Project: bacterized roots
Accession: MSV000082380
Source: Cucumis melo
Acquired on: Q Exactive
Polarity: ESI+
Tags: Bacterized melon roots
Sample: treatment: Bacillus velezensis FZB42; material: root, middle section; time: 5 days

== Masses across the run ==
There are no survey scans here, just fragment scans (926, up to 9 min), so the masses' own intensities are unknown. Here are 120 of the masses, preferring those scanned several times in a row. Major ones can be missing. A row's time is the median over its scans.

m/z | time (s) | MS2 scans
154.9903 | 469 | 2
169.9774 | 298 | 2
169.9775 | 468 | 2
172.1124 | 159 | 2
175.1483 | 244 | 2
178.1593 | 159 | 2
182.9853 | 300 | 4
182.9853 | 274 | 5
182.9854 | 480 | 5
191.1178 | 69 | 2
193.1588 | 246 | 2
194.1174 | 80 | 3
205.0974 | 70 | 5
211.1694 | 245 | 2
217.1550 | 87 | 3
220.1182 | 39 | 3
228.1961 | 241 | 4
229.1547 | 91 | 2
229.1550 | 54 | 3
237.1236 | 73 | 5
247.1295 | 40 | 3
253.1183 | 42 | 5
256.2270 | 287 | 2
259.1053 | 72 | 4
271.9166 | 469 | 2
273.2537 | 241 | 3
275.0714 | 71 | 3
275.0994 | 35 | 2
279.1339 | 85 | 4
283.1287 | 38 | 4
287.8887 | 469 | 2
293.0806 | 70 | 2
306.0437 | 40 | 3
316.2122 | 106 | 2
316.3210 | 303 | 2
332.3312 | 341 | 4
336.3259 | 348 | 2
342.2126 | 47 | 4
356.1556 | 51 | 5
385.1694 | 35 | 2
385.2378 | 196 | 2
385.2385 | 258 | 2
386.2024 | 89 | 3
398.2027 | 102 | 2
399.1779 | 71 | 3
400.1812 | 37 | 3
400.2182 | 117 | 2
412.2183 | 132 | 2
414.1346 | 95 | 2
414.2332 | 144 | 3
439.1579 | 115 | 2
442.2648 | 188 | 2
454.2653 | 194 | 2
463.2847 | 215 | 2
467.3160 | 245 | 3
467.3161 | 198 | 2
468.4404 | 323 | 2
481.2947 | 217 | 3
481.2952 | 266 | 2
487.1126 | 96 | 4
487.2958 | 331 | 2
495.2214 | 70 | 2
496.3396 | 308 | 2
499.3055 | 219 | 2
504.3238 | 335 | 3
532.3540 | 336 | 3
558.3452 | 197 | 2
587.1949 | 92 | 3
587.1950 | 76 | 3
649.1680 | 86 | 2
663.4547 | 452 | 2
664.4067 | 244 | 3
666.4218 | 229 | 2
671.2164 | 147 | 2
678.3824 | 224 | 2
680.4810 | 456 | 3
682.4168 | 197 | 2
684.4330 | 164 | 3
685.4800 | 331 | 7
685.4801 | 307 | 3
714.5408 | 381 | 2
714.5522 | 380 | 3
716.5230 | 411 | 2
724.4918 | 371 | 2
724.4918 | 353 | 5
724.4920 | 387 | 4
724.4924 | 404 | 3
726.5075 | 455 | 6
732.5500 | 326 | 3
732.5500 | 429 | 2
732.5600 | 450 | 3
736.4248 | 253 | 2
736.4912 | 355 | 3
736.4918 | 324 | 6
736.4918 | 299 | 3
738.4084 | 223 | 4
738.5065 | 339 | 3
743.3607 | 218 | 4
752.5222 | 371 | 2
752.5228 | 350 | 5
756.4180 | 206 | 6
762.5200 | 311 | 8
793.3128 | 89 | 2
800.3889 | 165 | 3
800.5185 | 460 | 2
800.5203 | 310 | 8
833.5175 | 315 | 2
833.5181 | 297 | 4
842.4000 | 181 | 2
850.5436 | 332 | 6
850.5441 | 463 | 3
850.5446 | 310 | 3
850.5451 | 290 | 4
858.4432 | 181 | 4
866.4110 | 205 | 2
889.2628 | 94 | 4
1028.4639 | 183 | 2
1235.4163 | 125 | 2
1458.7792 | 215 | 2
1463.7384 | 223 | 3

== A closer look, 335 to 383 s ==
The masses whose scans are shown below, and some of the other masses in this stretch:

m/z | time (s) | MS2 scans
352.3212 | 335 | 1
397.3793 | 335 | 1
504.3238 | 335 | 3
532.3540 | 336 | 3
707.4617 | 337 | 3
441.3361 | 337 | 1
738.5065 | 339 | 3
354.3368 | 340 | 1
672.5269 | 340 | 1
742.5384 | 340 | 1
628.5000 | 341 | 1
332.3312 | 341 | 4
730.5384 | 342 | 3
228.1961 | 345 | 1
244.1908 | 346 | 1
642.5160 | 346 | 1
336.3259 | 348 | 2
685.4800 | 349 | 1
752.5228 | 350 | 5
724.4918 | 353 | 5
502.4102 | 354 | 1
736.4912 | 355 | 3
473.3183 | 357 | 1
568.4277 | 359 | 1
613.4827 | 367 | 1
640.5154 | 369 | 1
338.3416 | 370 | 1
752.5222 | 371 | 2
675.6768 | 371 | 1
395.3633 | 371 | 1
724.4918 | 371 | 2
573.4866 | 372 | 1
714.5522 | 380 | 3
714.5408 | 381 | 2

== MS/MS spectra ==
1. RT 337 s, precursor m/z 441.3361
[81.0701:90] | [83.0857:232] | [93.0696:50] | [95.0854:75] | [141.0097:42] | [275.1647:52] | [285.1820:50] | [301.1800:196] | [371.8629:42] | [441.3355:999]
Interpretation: Tentative composition C29H45O3+. This ion alone may not settle the call.

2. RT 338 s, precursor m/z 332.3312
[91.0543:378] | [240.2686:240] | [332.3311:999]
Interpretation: Fragments: 240.2686 C16H34N+, 91.0543 C7H7+. Benzyl-dimethyl-tetradecylammonium, CCCCCCCCCCCCCC[N+](C)(C)Cc1ccccc1 or a close isomer (C23H42N, [M]+). Likely class: Benzene and substituted derivatives.

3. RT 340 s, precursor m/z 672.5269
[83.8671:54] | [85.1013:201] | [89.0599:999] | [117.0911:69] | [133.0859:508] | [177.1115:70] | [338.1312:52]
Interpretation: C34H74NO11+; most likely C34H70O11 as [M+NH4]+. No structure assigned. Likely class: Organooxygen compounds. A better scan would help confirm this.
Chance of each structure for C34H70O11 [M+NH4]+:
- CCCCCCCCCCCCCCOCCOCCOCCOCCOCCOCCOCCOCCOCCOCCO (22%)
- CCCCCCCCCCCCC(C)OCCOCCOCCOCCOCCOCCOCCOCCOCCOCCO (in silico) (4%)
- none of these (74%)

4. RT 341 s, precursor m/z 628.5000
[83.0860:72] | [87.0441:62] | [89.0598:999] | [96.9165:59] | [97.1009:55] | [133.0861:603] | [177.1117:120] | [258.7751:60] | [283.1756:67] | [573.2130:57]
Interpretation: [M+NH4]+ of C32H66O10; a weak lead is CCCCCCCCCCCCCCOCCOCCOCCOCCOCCOCCOCCOCCOCCO or something close to it. Likely class: Organooxygen compounds.

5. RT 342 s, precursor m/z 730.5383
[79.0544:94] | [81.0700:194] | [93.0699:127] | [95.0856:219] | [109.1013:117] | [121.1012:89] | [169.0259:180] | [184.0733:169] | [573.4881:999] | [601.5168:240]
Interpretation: Assigned ions: 601.5168 C39H69O4+, 573.4881 C37H65O4+, 184.0733 C5H15NO4P+, 169.0259 C4H10O5P+, 95.0856 C7H11+, 81.0700 C6H9+. Tentative composition C40H77NO8P+.

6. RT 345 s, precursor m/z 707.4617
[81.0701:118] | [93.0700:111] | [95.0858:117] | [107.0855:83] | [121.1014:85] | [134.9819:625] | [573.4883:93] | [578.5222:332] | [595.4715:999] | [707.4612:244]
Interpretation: C38H69NaO8P+; most likely C38H69O8P as [M+Na]+. No structure assigned.

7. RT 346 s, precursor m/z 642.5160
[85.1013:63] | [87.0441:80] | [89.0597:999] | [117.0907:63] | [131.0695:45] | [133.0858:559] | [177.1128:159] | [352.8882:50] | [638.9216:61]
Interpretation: Assigned product ions: 177.1128 C8H17O4+, 133.0858 C6H13O3+, 89.0597 C4H9O2+. C33H72NO10+; most likely C33H68O10 as [M+NH4]+. No structure assigned.
Chance of each structure for C33H68O10 [M+NH4]+:
- CCCCCCCCCCCCCCCOCCOCCOCCOCCOCCOCCOCCOCCOCCO (46%)
- CCCCCCCCCCCCCC(C)OCCOCCOCCOCCOCCOCCOCCOCCOCCO (in silico) (3%)
- none of these (51%)

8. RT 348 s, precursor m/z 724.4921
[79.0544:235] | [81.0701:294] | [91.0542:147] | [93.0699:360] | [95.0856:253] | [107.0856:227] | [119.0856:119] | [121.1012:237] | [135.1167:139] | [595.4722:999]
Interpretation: Assigned product ions: 595.4722 C39H63O4+, 93.0699 C7H9+. Tentative composition C40H71NO8P+.

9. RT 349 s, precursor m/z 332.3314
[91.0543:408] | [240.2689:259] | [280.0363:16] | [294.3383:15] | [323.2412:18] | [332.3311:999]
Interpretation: Peaks explained: 240.2689 C16H34N+, 91.0543 C7H7+. [M]+ of C23H42N; a weak lead is Benzyl-dimethyl-tetradecylammonium, CCCCCCCCCCCCCC[N+](C)(C)Cc1ccccc1 or something close to it.

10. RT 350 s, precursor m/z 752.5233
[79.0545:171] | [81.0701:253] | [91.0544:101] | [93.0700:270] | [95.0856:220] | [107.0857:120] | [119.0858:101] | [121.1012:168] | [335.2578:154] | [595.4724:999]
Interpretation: [M+NH4]+ of C42H71O8P; a weak lead is CCC=CCC=CCC=CCC=CCCCCC(=O)OC(COC(=O)CCCCCCCC=CCC=CCCCCCC)COP(=O)(O)OCC or something close to it.

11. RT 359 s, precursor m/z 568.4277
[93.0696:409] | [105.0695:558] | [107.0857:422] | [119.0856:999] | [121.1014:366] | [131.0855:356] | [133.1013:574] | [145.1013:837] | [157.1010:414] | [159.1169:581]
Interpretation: Small ions: 159.1169 C12H15+, 145.1013 C11H13+, 133.1013 C10H13+, 119.0856 C9H11+, 105.0695 C8H9+. Ranked ion formulas (unconfirmed): C36H59NO2P+, score 0.14. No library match.

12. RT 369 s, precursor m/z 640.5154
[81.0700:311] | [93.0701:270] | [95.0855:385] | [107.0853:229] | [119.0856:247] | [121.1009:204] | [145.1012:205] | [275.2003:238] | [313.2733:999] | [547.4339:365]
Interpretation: Assigned ions: 547.4339 C34H59O5+, 313.2733 C19H37O3+, 119.0856 C9H11+, 95.0855 C7H11+, 93.0701 C7H9+, 81.0700 C6H9+. C37H70NO7+; most likely C37H66O7 as [M+NH4]+. No structure assigned.

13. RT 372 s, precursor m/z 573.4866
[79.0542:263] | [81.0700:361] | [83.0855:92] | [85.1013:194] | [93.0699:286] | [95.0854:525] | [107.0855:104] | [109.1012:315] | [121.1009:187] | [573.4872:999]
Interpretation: Small ions: 109.1012 C8H13+, 95.0854 C7H11+, 93.0699 C7H9+, 81.0700 C6H9+, 79.0542 C6H7+. Ranked ion formulas (unconfirmed): C37H65O4+, score 0.44. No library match.

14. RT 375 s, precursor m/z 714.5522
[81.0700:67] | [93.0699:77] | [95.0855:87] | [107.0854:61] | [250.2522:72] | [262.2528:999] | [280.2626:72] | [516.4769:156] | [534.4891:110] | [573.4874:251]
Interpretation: Precursor loses C6H12O6 to 534.4891. Assigned product ions: 573.4874 C37H65O4+, 262.2528 C18H32N+. Tentatively the lipid HexCer 34:2;O3 (C40H75NO9, [M+H]+).

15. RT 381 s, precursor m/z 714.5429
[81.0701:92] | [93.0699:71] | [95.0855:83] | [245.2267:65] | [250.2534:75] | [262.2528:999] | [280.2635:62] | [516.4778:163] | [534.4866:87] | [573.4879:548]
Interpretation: Tentative composition C40H77NO7P+. This ion alone may not settle the call.

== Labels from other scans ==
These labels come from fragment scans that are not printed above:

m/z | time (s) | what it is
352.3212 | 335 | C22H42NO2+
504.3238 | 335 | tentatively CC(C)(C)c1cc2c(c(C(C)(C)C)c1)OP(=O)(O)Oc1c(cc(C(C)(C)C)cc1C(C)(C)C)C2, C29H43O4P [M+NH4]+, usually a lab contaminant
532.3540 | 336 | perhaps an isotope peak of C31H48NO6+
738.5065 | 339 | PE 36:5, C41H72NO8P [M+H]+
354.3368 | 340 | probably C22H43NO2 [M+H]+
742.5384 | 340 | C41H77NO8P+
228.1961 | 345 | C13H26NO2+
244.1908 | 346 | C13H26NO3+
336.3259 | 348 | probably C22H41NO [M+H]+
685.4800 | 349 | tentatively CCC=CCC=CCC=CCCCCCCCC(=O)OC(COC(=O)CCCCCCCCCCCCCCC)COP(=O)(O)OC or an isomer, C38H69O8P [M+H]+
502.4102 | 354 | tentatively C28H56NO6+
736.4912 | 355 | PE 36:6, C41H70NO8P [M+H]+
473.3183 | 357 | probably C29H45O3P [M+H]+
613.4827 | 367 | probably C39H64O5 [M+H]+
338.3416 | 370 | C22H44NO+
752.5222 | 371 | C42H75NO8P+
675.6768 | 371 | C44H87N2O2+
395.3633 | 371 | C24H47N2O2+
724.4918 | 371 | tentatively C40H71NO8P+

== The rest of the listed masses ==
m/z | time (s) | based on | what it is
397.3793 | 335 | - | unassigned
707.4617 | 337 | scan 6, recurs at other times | probably C38H69O8P [M+Na]+ (perhaps background, or a peak's tail)
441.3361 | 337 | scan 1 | tentatively C29H45O3+
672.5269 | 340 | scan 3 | probably C34H70O11 [M+NH4]+
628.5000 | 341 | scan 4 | tentatively CCCCCCCCCCCCCCOCCOCCOCCOCCOCCOCCOCCOCCOCCO or an isomer, C32H66O10 [M+NH4]+, usually a lab contaminant
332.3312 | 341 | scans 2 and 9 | Benzyl-dimethyl-tetradecylammonium or an isomer, C23H42N [M]+, usually a lab contaminant
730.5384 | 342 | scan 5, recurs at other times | tentatively C40H77NO8P+ (perhaps background, or a peak's tail)
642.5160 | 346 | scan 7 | probably C33H68O10 [M+NH4]+
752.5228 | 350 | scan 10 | tentatively CCC=CCC=CCC=CCC=CCCCCC(=O)OC(COC(=O)CCCCCCCC=CCC=CCCCCCC)COP(=O)(O)OCC or an isomer, C42H71O8P [M+NH4]+
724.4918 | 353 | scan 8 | tentatively C40H71NO8P+
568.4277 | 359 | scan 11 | unassigned
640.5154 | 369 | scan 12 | probably C37H66O7 [M+NH4]+
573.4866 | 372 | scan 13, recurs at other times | unassigned (perhaps background, or a peak's tail)
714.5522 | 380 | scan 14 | tentatively HexCer 34:2;O3, C40H75NO9 [M+H]+
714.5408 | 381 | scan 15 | tentatively C40H77NO7P+